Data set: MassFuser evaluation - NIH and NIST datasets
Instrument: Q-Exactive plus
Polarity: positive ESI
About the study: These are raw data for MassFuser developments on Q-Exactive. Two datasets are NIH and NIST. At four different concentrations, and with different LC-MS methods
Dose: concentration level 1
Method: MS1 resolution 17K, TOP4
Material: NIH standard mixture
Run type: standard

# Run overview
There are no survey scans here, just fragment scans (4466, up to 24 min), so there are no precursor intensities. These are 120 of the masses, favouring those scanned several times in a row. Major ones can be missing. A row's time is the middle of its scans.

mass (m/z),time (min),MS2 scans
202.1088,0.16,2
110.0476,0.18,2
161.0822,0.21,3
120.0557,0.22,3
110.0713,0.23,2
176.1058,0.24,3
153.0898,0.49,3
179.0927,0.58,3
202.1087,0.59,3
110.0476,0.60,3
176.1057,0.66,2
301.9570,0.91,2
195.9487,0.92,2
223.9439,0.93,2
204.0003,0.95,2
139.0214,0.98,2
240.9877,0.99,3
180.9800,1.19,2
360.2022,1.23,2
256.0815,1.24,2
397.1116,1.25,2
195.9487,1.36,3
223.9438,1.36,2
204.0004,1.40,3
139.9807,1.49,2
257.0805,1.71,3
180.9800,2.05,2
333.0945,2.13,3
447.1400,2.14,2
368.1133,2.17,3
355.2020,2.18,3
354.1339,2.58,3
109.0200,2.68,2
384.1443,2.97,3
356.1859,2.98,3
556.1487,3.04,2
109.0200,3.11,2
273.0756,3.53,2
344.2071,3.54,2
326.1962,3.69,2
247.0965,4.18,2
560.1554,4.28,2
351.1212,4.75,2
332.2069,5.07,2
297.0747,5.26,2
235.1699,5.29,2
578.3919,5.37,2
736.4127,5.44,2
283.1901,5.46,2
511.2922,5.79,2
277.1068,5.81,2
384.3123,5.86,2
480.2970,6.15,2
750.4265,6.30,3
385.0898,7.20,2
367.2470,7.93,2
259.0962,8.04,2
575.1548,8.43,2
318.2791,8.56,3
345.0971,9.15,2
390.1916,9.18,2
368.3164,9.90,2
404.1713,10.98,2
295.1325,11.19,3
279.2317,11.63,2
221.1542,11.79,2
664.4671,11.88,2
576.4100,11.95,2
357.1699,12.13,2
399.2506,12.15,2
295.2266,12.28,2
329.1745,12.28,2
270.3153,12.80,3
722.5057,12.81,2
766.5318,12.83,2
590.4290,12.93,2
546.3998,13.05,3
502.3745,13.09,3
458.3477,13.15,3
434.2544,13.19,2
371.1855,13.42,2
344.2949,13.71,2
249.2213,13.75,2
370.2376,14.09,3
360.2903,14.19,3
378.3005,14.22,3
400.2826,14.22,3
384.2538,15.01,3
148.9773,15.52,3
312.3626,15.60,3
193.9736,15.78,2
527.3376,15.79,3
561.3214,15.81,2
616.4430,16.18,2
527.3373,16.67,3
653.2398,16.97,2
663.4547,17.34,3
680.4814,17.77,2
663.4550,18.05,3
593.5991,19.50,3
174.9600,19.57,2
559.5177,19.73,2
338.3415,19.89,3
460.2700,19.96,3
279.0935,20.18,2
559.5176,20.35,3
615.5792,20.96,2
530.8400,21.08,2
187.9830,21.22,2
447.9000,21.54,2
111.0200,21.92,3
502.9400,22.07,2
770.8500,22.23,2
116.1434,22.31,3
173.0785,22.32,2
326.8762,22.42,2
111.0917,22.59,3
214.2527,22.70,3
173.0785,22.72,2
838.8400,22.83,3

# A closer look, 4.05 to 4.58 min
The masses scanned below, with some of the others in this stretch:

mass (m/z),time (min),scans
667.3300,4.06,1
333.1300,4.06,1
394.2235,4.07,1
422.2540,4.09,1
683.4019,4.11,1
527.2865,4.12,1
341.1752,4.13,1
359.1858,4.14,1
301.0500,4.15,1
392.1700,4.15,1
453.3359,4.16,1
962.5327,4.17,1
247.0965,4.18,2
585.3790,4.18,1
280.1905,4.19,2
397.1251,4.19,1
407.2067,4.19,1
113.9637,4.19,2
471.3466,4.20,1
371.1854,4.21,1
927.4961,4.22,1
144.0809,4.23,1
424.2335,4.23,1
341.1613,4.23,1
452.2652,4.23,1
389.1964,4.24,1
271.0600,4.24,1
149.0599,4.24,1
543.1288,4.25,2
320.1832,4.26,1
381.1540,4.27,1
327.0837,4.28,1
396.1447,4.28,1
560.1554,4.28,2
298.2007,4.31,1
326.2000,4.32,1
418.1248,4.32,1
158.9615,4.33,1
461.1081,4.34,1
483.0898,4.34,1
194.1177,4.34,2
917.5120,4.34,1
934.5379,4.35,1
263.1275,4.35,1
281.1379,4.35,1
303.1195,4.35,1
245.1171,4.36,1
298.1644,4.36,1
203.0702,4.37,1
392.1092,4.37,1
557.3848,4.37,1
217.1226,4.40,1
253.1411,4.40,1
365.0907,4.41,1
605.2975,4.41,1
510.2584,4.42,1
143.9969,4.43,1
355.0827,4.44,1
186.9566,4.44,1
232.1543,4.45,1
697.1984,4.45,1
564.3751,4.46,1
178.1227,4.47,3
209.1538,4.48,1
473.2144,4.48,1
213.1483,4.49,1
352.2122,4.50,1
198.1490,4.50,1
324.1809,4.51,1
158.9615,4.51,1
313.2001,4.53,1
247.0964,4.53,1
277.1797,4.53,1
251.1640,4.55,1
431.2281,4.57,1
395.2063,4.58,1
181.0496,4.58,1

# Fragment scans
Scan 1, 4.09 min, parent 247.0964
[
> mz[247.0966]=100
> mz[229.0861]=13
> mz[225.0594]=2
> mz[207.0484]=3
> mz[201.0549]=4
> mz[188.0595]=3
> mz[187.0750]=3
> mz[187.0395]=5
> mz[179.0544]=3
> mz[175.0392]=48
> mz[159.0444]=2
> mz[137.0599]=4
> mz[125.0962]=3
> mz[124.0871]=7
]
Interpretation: Likely formula C14H14O4 ([M+H]+, ion C14H15O4+). Likely class: Coumarins and derivatives.
Peak assignments: 137.0599 = C8H9O2+ loss of C6H6O2 | 159.0444 = C10H7O2+ loss of C4H8O2 | 175.0392 = C10H7O3+ loss of C4H8O | 187.0395 = C11H7O3+ loss of C3H8O | 187.0750 = C12H11O2+ loss of C2H4O2 | 201.0549 = C12H9O3+ loss of C2H6O | 229.0861 = C14H13O3+ loss of H2O | 247.0966 = C14H15O4+ (precursor)
Structure candidates for C14H14O4 [M+H]+, most likely first: CC1(C)Oc2ccc3ccc(=O)oc3c2CC1O 0.28 | columbianetin, CC(C)(O)C1Cc2c(ccc3ccc(=O)oc23)O1 0.14 | CC1(CO)CCc2c(ccc3ccc(=O)oc23)O1 0.11 | CC(CO)C1Cc2c(ccc3ccc(=O)oc23)O1 (in silico) 0.08 | CC1(C)OC1Cc1c(O)ccc2ccc(=O)oc12 0.03 | other 0.36

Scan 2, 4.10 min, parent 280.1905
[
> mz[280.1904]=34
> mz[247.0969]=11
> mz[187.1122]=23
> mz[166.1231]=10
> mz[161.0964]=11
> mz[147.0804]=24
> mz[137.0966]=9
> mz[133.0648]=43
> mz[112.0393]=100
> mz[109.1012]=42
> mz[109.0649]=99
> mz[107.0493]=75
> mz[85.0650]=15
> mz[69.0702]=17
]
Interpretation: Tentative composition C16H26NO3+.
Peak assignments: 69.0702 = C5H9+ | 85.0650 = C5H9O+ loss of C11H17NO2 | 107.0493 = C7H7O+ loss of C9H19NO2 | 109.0649 = C7H9O+ loss of C9H17NO2 | 109.1012 = C8H13+ loss of C8H13NO3 | 112.0393 = C5H6NO2+ loss of C11H20O | 133.0648 = C9H9O+ loss of C7H17NO2 | 137.0966 = C9H13O+ loss of C7H13NO2 | 147.0804 = C10H11O+ loss of C6H15NO2 | 161.0964 = C11H13O+ loss of C5H13NO2 | 166.1231 = C10H16NO+ loss of C6H10O2 | 187.1122 = C13H15O+ | 280.1904 = C16H26NO3+ (precursor)

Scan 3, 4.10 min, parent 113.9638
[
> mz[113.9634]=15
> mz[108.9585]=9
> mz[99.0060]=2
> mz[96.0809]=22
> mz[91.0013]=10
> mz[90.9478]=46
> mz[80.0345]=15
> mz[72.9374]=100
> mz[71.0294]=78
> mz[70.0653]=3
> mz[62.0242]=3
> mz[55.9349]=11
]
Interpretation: Likely iron adduct ion: FeC2H4NO+.

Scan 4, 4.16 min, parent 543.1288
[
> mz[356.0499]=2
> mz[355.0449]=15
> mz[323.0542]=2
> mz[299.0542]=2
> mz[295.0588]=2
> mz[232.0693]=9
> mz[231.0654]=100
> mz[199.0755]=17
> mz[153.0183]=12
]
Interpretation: [M+H]+ of C30H22O10; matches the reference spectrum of c12c(O)cc(O)cc1OC(=O)C(C1C(=O)Oc3cc(O)cc(O)c3C1c1ccc(O)cc1)C2c1ccc(O)cc1. Isomers are not excluded.
Peak assignments: 153.0183 = C7H5O4+ | 199.0755 = C13H11O2+ | 231.0654 = C13H11O4+ | 299.0542 = C16H11O6+ | 323.0542 = C18H11O6+ | 355.0449 = C18H11O8+ loss of C12H12O2

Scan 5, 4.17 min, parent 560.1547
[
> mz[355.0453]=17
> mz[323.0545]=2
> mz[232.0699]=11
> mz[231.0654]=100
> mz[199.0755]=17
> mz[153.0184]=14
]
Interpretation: Appears at about the same time as scan 4, and the two masses fit one molecule, C30H22O10, as [M+H]+ there and [M+NH4]+ here. C30H22O10, [M+NH4]+, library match (level 2). SMILES O=C1Oc2cc(O)cc(O)c2C(c2ccc(O)cc2)C1C1C(=O)Oc2cc(O)cc(O)c2C1c1ccc(O)cc1 Regioisomers cannot be ruled out by MS2.
Peak assignments: 153.0184 = C7H5O4+ | 199.0755 = C13H11O2+ | 231.0654 = C13H11O4+ | 323.0545 = C18H11O6+ | 355.0453 = C18H11O8+

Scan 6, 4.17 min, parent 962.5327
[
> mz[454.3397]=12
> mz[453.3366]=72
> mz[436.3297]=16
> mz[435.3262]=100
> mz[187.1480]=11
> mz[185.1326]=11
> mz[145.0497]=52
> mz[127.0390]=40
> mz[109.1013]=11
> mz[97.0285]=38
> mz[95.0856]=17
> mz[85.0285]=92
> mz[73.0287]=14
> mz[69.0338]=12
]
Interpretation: Level 2: C47H76O19 | [M+NH4]+ | CC(=CCCC(C)C1CC(O)C2(C)C3CCC4C(C)(C)C(OC5OC(COC6OCC(O)C(O)C6O)C(O)C(O)C5O)CCC45CC35CC(O)C12C)C(=O)OC1OC(CO)C(O)C(O)C1O A positional isomer or stereoisomer could give the same spectrum.
Peak assignments: 69.0338 = C4H5O+ | 73.0287 = C3H5O2+ | 85.0285 = C4H5O2+ | 95.0856 = C7H11+ | 97.0285 = C5H5O2+ | 109.1013 = C8H13+ | 127.0390 = C6H7O3+ | 145.0497 = C6H9O4+ | 185.1326 = C14H17+ | 187.1480 = C14H19+ | 435.3262 = C30H43O2+ | 453.3366 = C30H45O3+

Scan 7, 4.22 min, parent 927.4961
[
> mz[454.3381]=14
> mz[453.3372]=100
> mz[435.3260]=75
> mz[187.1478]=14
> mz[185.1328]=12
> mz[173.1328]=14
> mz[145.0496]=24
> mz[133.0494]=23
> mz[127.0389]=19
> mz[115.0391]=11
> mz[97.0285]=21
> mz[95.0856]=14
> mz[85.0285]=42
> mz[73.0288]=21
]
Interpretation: Appears at about the same time as scan 6, and the two masses fit one molecule, C47H76O19, as [M+NH4]+ there and [M+H-H2O]+ here. The ion is then C47H75O18+.
Peak assignments: 73.0288 = C3H5O2+ | 85.0285 = C4H5O2+ | 95.0856 = C7H11+ | 97.0285 = C5H5O2+ | 115.0391 = C5H7O3+ | 127.0389 = C6H7O3+ | 133.0494 = C5H9O4+ | 145.0496 = C6H9O4+ | 173.1328 = C13H17+ | 185.1328 = C14H17+ | 187.1478 = C14H19+ | 435.3260 = C30H43O2+ | 453.3372 = C30H45O3+

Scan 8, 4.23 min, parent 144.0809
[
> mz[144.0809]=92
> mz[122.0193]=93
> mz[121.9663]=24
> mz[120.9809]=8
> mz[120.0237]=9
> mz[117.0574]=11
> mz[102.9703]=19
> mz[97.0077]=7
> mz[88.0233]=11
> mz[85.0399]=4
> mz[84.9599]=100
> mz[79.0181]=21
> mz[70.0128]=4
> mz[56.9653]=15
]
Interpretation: Tentative composition C10H10N+. The call may need more than this one scan. Much of the strong signal is not assigned to this ion.

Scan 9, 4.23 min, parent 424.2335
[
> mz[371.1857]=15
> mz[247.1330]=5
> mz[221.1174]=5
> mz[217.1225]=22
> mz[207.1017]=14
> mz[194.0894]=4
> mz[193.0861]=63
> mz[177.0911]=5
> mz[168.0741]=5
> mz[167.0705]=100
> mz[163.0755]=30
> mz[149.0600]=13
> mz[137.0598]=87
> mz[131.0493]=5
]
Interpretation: [M+NH4]+ of C22H30O7, probably COc1cc(CCC(O)CC(O)CCc2cc(OC)c(O)c(OC)c2)ccc1O. Likely class: Diarylheptanoids.
Peak assignments: 131.0493 = C9H7O+ | 137.0598 = C8H9O2+ from *Cc1ccc(O)c(OC)c1 | 149.0600 = C9H9O2+ | 163.0755 = C10H11O2+ | 167.0705 = C9H11O3+ from *Cc1cc(OC)c(O)c(OC)c1 | 177.0911 = C11H13O2+ | 193.0861 = C11H13O3+ | 207.1017 = C12H15O3+ | 217.1225 = C14H17O2+ | 221.1174 = C13H17O3+ | 247.1330 = C15H19O3+ loss of C7H15NO4 | 371.1857 = C22H27O5+ loss of 2 H2O + NH3
Structure candidates for C22H30O7 [M+NH4]+, most likely first: COc1cc(CCC(O)CC(O)CCc2cc(OC)c(O)c(OC)c2)ccc1O 0.73 | other 0.27

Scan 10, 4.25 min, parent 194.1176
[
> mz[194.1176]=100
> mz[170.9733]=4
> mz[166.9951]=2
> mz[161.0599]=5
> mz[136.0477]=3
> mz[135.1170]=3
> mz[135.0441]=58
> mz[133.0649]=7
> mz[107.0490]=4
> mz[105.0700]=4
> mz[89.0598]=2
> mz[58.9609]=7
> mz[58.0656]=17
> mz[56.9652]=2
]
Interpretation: Tentatively (4-carboxyphenyl)methyl-trimethylazanium, C[N+](C)(C)Cc1ccc(C(=O)O)cc1 (C11H16NO2, [M]+).
Peak assignments: 58.0656 = C3H8N+ loss of C8H8O2 | 105.0700 = C8H9+ loss of C3H7NO2 | 107.0490 = C7H7O+ loss of C4H9NO | 133.0649 = C9H9O+ loss of C2H7NO | 135.0441 = C8H7O2+ loss of C3H9N | 135.1170 = C10H15+ loss of CHNO2 | 194.1176 = C11H16NO2+ (precursor)
Structure candidates for C11H16NO2 [M]+, most likely first: (4-carboxyphenyl)methyl-trimethylazanium, C[N+](C)(C)Cc1ccc(C(=O)O)cc1 0.53 | (3-carboxyphenyl)methyl-trimethylazanium, C[N+](C)(C)Cc1cccc(C(=O)O)c1 0.06 | other 0.41

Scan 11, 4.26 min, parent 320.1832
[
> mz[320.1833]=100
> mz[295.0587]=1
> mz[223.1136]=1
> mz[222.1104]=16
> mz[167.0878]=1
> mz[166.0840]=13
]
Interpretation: Likely formula C16H27NO4 ([M+Na]+, ion C16H27NNaO4+).
Peak assignments: 166.0840 = C7H13NNaO2+ loss of C9H14O2 | 222.1104 = C10H17NNaO3+ loss of C6H10O | 320.1833 = C16H27NNaO4+ (precursor)

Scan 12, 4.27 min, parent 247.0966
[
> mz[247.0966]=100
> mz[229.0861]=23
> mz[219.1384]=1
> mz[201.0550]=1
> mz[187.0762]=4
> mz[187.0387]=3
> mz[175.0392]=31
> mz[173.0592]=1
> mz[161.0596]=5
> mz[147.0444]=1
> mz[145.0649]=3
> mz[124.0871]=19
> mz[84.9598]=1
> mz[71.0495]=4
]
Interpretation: Tentatively Marmesin, CC(C)(O)C1Cc2cc3ccc(=O)oc3cc2O1 (C14H14O4, [M+H]+). Likely class: Coumarins and derivatives.
Peak assignments: 71.0495 = C4H7O+ loss of C10H8O3 | 145.0649 = C10H9O+ loss of C4H6O3 | 161.0596 = C10H9O2+ loss of C4H6O2 | 173.0592 = C11H9O2+ loss of C3H6O2 | 175.0392 = C10H7O3+ loss of C4H8O | 187.0387 = C11H7O3+ loss of C3H8O | 187.0762 = C12H11O2+ loss of C2H4O2 | 229.0861 = C14H13O3+ loss of H2O | 247.0966 = C14H15O4+ (precursor)
Structure candidates for C14H14O4 [M+H]+, most likely first: Marmesin, CC(C)(O)C1Cc2cc3ccc(=O)oc3cc2O1 0.57 | Aegelinol, CC1(C)Oc2cc3oc(=O)ccc3cc2CC1O 0.07 | CC1(C)Oc2ccc3oc(=O)ccc3c2CC1O 0.03 | other 0.33

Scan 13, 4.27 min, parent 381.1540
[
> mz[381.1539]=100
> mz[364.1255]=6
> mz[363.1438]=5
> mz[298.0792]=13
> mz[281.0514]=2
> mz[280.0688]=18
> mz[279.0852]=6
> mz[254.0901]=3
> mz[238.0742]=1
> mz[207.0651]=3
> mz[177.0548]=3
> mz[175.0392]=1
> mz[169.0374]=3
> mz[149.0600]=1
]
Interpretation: Tentatively aurantiomide B, CC(C)CC1(O)N=C(O)C(CCC(N)=O)n2c1nc1ccccc1c2=O (C18H22N4O4, [M+Na]+).
Peak assignments: 149.0600 = C9H9O2+ | 169.0374 = C8H6N2NaO+ | 175.0392 = C10H7O3+ | 177.0548 = C10H9O3+ | 254.0901 = C12H13N3NaO2+ loss of C6H9NO2 | 279.0852 = C13H12N4NaO2+ loss of C5H10O2 | 280.0688 = C13H11N3NaO3+ loss of C5H11NO | 298.0792 = C13H13N3NaO4+ loss of C5H9N | 363.1438 = C18H20N4NaO3+ loss of H2O | 364.1255 = C18H19N3NaO4+ loss of NH3 | 381.1539 = C18H22N4NaO4+ (precursor)
Structure candidates for C18H22N4O4 [M+Na]+, most likely first: aurantiomide B, CC(C)CC1(O)N=C(O)C(CCC(N)=O)n2c1nc1ccccc1c2=O 0.68 | other 0.32

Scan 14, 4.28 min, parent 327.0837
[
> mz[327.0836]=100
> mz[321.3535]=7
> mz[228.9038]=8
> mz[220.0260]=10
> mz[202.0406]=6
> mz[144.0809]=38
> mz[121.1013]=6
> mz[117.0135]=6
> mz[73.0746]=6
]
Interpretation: Small ions: 144.0809 C10H10N+, 121.1013 C9H13+. Formula candidates: C14H19N2O3S2+, score 0.09.

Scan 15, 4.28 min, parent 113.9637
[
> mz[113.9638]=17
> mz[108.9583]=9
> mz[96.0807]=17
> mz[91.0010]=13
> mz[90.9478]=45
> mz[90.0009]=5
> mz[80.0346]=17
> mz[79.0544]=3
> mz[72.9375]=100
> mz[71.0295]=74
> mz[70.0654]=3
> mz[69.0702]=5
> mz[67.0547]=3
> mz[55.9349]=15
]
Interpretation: Likely iron adduct ion: FeC2H4NO+. This scan alone may not settle the call.

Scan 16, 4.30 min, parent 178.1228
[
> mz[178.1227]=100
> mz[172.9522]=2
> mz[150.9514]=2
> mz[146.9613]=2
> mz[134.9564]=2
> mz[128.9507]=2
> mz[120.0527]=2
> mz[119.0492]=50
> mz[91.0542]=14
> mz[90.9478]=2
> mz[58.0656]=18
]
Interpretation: The ion is C11H16NO+. This scan alone may not settle the call.
Peak assignments: 58.0656 = C3H8N+ loss of C8H8O | 91.0542 = C7H7+ loss of C4H9NO | 119.0492 = C8H7O+ loss of C3H9N | 178.1227 = C11H16NO+ (precursor)
Structure candidates for C11H16NO [M]+, most likely first: (2-formylphenyl)methyl-trimethylazanium, C[N+](C)(C)Cc1ccccc1C=O 0.21 | trimethyl(phenacyl)azanium, C[N+](C)(C)CC(=O)c1ccccc1 0.12 | (3-formylphenyl)methyl-trimethylazanium, C[N+](C)(C)Cc1cccc(C=O)c1 0.09 | (4-formylphenyl)methyl-trimethylazanium, C[N+](C)(C)Cc1ccc(C=O)cc1 0.05 | other 0.53

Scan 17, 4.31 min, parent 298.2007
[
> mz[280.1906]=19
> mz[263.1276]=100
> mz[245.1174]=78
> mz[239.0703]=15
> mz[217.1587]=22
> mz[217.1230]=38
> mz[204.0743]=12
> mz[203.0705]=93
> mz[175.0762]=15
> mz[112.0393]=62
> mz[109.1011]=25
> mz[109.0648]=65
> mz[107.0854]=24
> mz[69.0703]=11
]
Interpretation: Comes out with scan 11, and the two masses fit one molecule, C16H27NO4, as [M+Na]+ there and [M+H]+ here. So this ion is probably C16H28NO4+.

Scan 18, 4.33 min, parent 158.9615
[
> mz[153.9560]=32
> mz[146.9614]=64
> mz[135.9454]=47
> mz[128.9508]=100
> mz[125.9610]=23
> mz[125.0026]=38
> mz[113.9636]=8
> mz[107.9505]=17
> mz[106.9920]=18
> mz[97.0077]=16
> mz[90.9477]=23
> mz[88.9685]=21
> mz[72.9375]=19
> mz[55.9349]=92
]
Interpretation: Likely salt cluster ion.

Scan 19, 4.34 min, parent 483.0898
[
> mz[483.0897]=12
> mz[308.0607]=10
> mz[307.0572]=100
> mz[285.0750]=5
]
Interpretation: [M+Na]+ of C22H20O11; a weak lead is Oroxyloside, COc1c(OC2OC(C(=O)O)C(O)C(O)C2O)cc2oc(-c3ccccc3)cc(=O)c2c1O or something close to it. Likely class: Flavonoids.
Peak assignments: 307.0572 = C16H12NaO5+ loss of C6H8O6 | 483.0897 = C22H20NaO11+ (precursor)

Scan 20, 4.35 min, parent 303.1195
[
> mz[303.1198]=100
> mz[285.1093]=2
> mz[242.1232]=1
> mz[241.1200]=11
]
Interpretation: Likely formula C15H20O5 ([M+Na]+, ion C15H20NaO5+). Likely class: Prenol lipids. This ion alone may not settle the call.
Peak assignments: 241.1200 = C14H18NaO2+ loss of CH2O3 | 285.1093 = C15H18NaO4+ loss of H2O | 303.1198 = C15H20NaO5+ (precursor)

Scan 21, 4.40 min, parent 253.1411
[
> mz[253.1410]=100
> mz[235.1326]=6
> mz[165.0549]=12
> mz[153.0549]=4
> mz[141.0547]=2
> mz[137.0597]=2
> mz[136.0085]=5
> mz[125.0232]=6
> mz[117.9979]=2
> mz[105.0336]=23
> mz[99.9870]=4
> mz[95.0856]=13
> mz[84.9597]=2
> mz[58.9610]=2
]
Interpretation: Small ions: 95.0856 C7H11+.

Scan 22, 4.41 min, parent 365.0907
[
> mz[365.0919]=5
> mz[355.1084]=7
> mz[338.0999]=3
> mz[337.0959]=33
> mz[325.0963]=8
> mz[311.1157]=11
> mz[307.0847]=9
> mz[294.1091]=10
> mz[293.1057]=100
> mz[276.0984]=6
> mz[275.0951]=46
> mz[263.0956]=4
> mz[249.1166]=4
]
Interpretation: Likely metal adduct ion.

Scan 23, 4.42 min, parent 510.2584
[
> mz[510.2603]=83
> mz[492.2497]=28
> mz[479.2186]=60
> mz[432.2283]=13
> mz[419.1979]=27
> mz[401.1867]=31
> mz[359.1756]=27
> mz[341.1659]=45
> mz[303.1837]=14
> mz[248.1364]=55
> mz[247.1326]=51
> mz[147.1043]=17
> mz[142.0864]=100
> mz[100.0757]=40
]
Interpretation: Tentative composition C28H36N3O6+.
Peak assignments: 100.0757 = C5H10NO+ | 142.0864 = C7H12NO2+ | 147.1043 = C10H13N+• | 247.1326 = C15H19O3+ | 303.1837 = C18H25NO3+• | 359.1756 = C23H23N2O2+ loss of C5H13NO4 | 401.1867 = C25H25N2O3+ | 419.1979 = C25H27N2O4+ loss of C3H9NO2 | 432.2283 = C26H30N3O3+ loss of C2H6O3 | 479.2186 = C27H31N2O6+ loss of CH5N | 492.2497 = C28H34N3O5+ loss of H2O | 510.2603 = C28H36N3O6+ (precursor)

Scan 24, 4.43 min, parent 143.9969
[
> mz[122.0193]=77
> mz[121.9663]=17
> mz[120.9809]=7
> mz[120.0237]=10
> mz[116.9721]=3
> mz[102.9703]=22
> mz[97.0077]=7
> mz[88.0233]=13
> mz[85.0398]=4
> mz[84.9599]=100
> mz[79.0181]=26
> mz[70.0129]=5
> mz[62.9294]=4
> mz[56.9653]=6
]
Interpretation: Likely inorganic or metal-containing ion. This scan alone may not settle the call.

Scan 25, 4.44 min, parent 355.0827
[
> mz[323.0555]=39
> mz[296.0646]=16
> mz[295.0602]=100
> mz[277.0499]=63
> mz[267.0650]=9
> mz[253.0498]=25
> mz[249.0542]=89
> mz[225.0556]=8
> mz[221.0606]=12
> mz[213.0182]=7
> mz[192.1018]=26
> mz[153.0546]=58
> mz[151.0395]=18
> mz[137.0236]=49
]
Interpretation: Tentative composition C19H15O7+.
Peak assignments: 137.0236 = C7H5O3+ | 151.0395 = C8H7O3+ | 153.0546 = C8H9O3+ | 221.0606 = C15H9O2+ loss of C4H6O5 | 225.0556 = C14H9O3+ loss of C5H6O4 | 249.0542 = C16H9O3+ loss of C3H6O4 | 253.0498 = C15H9O4+ loss of C4H6O3 | 267.0650 = C16H11O4+ loss of C3H4O3 | 277.0499 = C17H9O4+ loss of C2H6O3 | 295.0602 = C17H11O5+ loss of C2H4O2 | 323.0555 = C18H11O6+ loss of CH4O

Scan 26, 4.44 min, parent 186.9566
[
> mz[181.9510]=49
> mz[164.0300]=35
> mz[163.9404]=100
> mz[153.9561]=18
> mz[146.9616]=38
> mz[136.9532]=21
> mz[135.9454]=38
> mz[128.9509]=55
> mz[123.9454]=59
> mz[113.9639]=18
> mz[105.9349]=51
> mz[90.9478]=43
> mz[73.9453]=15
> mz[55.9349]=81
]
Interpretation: Likely inorganic or metal-containing ion.

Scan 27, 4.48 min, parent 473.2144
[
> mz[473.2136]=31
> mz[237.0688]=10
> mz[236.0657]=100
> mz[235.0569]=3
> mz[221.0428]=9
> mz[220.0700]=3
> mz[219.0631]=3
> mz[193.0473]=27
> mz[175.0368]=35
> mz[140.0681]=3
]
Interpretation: Likely formula C24H34O8 ([M+Na]+, ion C24H34NaO8+).
Peak assignments: 175.0368 = C8H8NaO3+ | 193.0473 = C8H10NaO4+ | 221.0428 = C9H10NaO5+ | 236.0657 = C10H13NaO5+• | 473.2136 = C24H34NaO8+ (precursor)

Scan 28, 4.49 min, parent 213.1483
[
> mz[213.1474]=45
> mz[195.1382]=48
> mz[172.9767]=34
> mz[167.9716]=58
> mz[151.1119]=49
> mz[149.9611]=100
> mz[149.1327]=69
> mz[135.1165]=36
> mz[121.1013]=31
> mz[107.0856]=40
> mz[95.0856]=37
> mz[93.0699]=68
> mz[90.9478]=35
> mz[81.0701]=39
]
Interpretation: The ion is C12H21O3+.
Peak assignments: 81.0701 = C6H9+ loss of C6H12O3 | 93.0699 = C7H9+ loss of C5H12O3 | 95.0856 = C7H11+ loss of C5H10O3 | 107.0856 = C8H11+ loss of C4H10O3 | 121.1013 = C9H13+ loss of C3H8O3 | 135.1165 = C10H15+ loss of C2H6O3 | 149.1327 = C11H17+ loss of CH2O2 + H2O | 151.1119 = C10H15O+ loss of C2H6O2 | 195.1382 = C12H19O2+ loss of H2O | 213.1474 = C12H21O3+ (precursor)
Structure candidates for C12H20O3 [M+H]+, most likely first: Dihydrojasmonic Acid, CCCCCC1C(=O)CCC1CC(=O)O 0.20 | other 0.80

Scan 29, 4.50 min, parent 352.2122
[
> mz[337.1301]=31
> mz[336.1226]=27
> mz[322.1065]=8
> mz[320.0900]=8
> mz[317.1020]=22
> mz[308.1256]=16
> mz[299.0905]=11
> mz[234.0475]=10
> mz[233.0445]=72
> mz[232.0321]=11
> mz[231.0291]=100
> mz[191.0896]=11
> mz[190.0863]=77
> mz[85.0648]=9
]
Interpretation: The ion is C19H30NO5+. This scan alone may not settle the call. Much of the strong signal is not assigned to this ion.

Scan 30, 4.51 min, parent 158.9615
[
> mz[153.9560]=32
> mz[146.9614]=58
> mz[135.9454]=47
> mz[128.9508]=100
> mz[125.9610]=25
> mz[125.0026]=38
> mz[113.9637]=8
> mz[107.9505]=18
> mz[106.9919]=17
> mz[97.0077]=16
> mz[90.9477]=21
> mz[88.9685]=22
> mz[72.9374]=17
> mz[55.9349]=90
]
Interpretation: Likely salt cluster ion.

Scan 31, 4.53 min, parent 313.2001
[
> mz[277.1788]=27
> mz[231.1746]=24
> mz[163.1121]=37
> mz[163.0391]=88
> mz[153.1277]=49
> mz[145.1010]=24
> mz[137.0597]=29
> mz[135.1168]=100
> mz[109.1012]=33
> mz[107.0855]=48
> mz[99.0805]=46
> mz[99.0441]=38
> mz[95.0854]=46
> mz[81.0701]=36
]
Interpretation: Tentative composition C17H29O5+. The call may need more than this one scan.
Peak assignments: 81.0701 = C6H9+ | 95.0854 = C7H11+ | 99.0441 = C5H7O2+ | 99.0805 = C6H11O+ | 107.0855 = C8H11+ | 109.1012 = C8H13+ | 135.1168 = C10H15+ loss of C7H14O5 | 137.0597 = C8H9O2+ loss of C9H20O3 | 145.1010 = C11H13+ | 153.1277 = C10H17O+ loss of C7H12O4 | 163.0391 = C9H7O3+ | 163.1121 = C11H15O+ loss of C6H14O4 | 231.1746 = C16H23O+ | 277.1788 = C17H25O3+ loss of 2 H2O

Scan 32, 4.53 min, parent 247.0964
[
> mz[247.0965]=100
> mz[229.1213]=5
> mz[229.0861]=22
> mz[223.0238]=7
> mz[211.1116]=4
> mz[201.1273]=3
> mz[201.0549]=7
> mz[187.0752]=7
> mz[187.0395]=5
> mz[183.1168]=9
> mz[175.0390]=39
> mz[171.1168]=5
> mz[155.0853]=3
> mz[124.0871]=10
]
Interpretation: Likely formula C14H14O4 ([M+H]+, ion C14H15O4+).
Peak assignments: 155.0853 = C12H11+ loss of C2H4O4 | 175.0390 = C10H7O3+ loss of C4H8O | 187.0395 = C11H7O3+ loss of C3H8O | 187.0752 = C12H11O2+ loss of C2H4O2 | 201.0549 = C12H9O3+ loss of C2H6O | 229.0861 = C14H13O3+ loss of H2O | 247.0965 = C14H15O4+ (precursor)

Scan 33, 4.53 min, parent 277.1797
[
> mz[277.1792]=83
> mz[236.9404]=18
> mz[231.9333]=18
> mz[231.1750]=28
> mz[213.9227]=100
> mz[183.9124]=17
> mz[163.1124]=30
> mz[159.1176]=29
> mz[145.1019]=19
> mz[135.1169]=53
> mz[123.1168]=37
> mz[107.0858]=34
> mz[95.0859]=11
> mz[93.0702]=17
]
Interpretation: The ion is C17H25O3+.
Peak assignments: 93.0702 = C7H9+ loss of C10H16O3 | 95.0859 = C7H11+ loss of C10H14O3 | 107.0858 = C8H11+ loss of C9H14O3 | 123.1168 = C9H15+ loss of C8H10O3 | 135.1169 = C10H15+ loss of C7H10O3 | 145.1019 = C11H13+ loss of C6H12O3 | 159.1176 = C12H15+ loss of C5H10O3 | 163.1124 = C11H15O+ loss of C6H10O2 | 231.1750 = C16H23O+ loss of CH2O2 | 277.1792 = C17H25O3+ (precursor)

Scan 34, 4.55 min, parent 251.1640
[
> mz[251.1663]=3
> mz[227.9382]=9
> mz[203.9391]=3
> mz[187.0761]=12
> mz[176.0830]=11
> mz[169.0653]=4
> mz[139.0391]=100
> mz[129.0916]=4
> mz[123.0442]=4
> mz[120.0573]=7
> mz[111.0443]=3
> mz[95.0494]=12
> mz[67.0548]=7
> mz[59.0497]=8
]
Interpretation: The ion is C15H23O3+.
Peak assignments: 59.0497 = C3H7O+ loss of C12H16O2 | 67.0548 = C5H7+ loss of C10H16O3 | 95.0494 = C6H7O+ loss of C9H16O2 | 123.0442 = C7H7O2+ loss of C8H16O | 139.0391 = C7H7O3+ loss of C8H16 | 176.0830 = C11H12O2+• | 251.1663 = C15H23O3+ (precursor)

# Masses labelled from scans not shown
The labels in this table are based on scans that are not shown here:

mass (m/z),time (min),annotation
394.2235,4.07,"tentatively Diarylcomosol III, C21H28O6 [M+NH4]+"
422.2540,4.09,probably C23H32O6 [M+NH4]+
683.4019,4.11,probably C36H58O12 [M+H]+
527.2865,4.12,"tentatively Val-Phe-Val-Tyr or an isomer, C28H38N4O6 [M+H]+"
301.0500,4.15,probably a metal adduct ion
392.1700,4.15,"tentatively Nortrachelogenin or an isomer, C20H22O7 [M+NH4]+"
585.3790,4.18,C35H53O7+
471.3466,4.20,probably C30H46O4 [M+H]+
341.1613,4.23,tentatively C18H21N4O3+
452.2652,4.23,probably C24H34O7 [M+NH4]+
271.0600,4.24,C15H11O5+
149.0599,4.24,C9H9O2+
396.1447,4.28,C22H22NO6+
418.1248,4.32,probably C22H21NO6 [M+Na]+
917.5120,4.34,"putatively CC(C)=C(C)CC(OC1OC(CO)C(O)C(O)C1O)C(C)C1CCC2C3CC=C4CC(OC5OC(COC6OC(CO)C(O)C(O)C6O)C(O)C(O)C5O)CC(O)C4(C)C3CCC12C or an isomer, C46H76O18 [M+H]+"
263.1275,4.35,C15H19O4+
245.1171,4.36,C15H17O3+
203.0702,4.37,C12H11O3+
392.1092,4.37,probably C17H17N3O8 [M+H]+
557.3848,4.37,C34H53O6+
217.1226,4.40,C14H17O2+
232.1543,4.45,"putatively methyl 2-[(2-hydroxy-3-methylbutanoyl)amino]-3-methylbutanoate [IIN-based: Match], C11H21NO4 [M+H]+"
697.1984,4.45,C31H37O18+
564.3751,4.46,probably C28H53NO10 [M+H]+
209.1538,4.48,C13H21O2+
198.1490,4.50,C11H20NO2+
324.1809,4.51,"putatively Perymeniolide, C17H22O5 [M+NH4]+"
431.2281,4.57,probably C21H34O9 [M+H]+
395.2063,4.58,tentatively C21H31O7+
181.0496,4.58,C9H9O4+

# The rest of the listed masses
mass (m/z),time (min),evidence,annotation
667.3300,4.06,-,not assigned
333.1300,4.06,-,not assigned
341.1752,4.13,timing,probably [M+H-2H2O]+ of the molecule that gives 394.2235 (tentatively Diarylcomosol III)
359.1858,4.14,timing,probably [M+H-H2O]+ of the molecule that gives 394.2235 (tentatively Diarylcomosol III)
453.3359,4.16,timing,probably [M+H-H2O]+ of the molecule that gives 471.3466 (C30H46O4)
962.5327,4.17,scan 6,"putatively CC(=CCCC(C)C1CC(O)C2(C)C3CCC4C(C)(C)C(OC5OC(COC6OCC(O)C(O)C6O)C(O)C(O)C5O)CCC45CC35CC(O)C12C)C(=O)OC1OC(CO)C(O)C(O)C1O or an isomer, C47H76O19 [M+NH4]+"
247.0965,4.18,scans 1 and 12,"tentatively Marmesin, C14H14O4 [M+H]+"
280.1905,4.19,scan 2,tentatively C16H26NO3+
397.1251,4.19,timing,probably [M+Na]+ of the molecule that gives 392.1700 (tentatively Nortrachelogenin or an isomer)
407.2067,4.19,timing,probably [M+H]+ of the molecule that gives 424.2335 (C22H30O7)
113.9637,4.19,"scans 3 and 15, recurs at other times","probably an iron adduct ion (perhaps background, or a peak's tail)"
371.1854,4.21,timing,probably [M+H-2H2O]+ of the molecule that gives 424.2335 (C22H30O7)
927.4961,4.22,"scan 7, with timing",probably [M+H-H2O]+ of the molecule that gives 962.5327 (C47H76O19)
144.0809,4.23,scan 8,tentatively C10H10N+ (the spectrum may be mixed)
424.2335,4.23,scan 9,"likely COc1cc(CCC(O)CC(O)CCc2cc(OC)c(O)c(OC)c2)ccc1O, C22H30O7 [M+NH4]+"
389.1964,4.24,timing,probably [M+H-H2O]+ of the molecule that gives 424.2335 (C22H30O7)
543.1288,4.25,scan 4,"putatively O=C1Oc2cc(O)cc(O)c2C(c2ccc(O)cc2)C1C1C(=O)Oc2cc(O)cc(O)c2C1c1ccc(O)cc1, C30H22O10 [M+H]+"
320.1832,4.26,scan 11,probably C16H27NO4 [M+Na]+
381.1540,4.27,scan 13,"tentatively aurantiomide B, C18H22N4O4 [M+Na]+"
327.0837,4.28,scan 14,not assigned
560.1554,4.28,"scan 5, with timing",probably [M+NH4]+ of the molecule that gives 543.1288 (C30H22O10)
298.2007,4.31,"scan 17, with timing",probably [M+H]+ of the molecule that gives 320.1832 (C16H27NO4)
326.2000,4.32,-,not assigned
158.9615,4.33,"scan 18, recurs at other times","probably a salt cluster ion (perhaps background, or a peak's tail)"
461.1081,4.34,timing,probably [M+H]+ of the molecule that gives 483.0898 (tentatively Oroxyloside or an isomer)
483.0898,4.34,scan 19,"tentatively Oroxyloside or an isomer, C22H20O11 [M+Na]+"
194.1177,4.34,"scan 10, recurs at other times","tentatively (4-carboxyphenyl)methyl-trimethylazanium, C11H16NO2 [M]+, usually a lab contaminant (perhaps background, or a peak's tail)"
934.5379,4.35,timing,probably [M+NH4]+ of the molecule that gives 917.5120 (C46H76O18)
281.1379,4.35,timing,probably [M+H]+ of the molecule that gives 303.1195 (C15H20O5)
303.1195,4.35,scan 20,probably C15H20O5 [M+Na]+
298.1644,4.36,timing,probably [M+NH4]+ of the molecule that gives 303.1195 (C15H20O5)
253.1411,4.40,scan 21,not assigned
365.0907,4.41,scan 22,probably a metal adduct ion
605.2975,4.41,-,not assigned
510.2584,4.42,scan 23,tentatively C28H36N3O6+
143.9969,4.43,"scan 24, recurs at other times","probably an inorganic or metal-containing ion (perhaps background, or a peak's tail)"
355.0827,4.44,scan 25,tentatively C19H15O7+
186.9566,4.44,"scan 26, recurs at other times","probably an inorganic or metal-containing ion (perhaps background, or a peak's tail)"
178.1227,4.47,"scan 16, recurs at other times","probably C11H16NO+ (perhaps background, or a peak's tail)"
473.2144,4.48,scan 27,probably C24H34O8 [M+Na]+
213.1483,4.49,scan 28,C12H21O3+
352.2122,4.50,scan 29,probably C19H30NO5+ (the spectrum may be mixed)
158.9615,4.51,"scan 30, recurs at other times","probably a salt cluster ion (perhaps background, or a peak's tail)"
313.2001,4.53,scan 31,tentatively C17H29O5+
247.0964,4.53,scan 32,probably C14H14O4 [M+H]+
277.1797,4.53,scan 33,C17H25O3+
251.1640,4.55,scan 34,C15H23O3+

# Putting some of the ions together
- At 4.07 min, 3 masses probably come from one molecule, tentatively Diarylcomosol III (C21H28O6): 394.2235 [M+NH4]+, 359.1858 [M+H-H2O]+ and 341.1752 [M+H-2H2O]+.
- At 4.15 min, 2 masses probably come from one molecule, tentatively Nortrachelogenin or an isomer (C20H22O7): 392.1700 [M+NH4]+ and 397.1251 [M+Na]+.
- At 4.17 min, 2 masses probably come from one molecule, putatively CC(=CCCC(C)C1CC(O)C2(C)C3CCC4C(C)(C)C(OC5OC(COC6OCC(O)C(O)C6O)C(O)C(O)C5O)CCC45CC35CC(O)C12C)C(=O)OC1OC(CO)C(O)C(O)C1O or an isomer (C47H76O19): 962.5327 [M+NH4]+ and 927.4961 [M+H-H2O]+.
- At 4.20 min, 2 masses probably come from one molecule, C30H46O4: 471.3466 [M+H]+ and 453.3359 [M+H-H2O]+.
- At 4.23 min, 4 masses probably come from one molecule, likely COc1cc(CCC(O)CC(O)CCc2cc(OC)c(O)c(OC)c2)ccc1O (C22H30O7): 424.2335 [M+NH4]+, 407.2067 [M+H]+, 389.1964 [M+H-H2O]+ and 371.1854 [M+H-2H2O]+.
- At 4.25 min, 2 masses probably come from one molecule, putatively O=C1Oc2cc(O)cc(O)c2C(c2ccc(O)cc2)C1C1C(=O)Oc2cc(O)cc(O)c2C1c1ccc(O)cc1 (C30H22O10): 543.1288 [M+H]+ and 560.1554 [M+NH4]+.
- At 4.26 min, 2 masses probably come from one molecule, C16H27NO4: 320.1832 [M+Na]+ and 298.2007 [M+H]+.
- At 4.34 min, 2 masses probably come from one molecule, tentatively Oroxyloside or an isomer (C22H20O11): 483.0898 [M+Na]+ and 461.1081 [M+H]+.
- At 4.34 min, 2 masses probably come from one molecule, putatively CC(C)=C(C)CC(OC1OC(CO)C(O)C(O)C1O)C(C)C1CCC2C3CC=C4CC(OC5OC(COC6OC(CO)C(O)C(O)C6O)C(O)C(O)C5O)CC(O)C4(C)C3CCC12C or an isomer (C46H76O18): 917.5120 [M+H]+ and 934.5379 [M+NH4]+.
- At 4.35 min, 3 masses probably come from one molecule, C15H20O5: 303.1195 [M+Na]+, 281.1379 [M+H]+ and 298.1644 [M+NH4]+.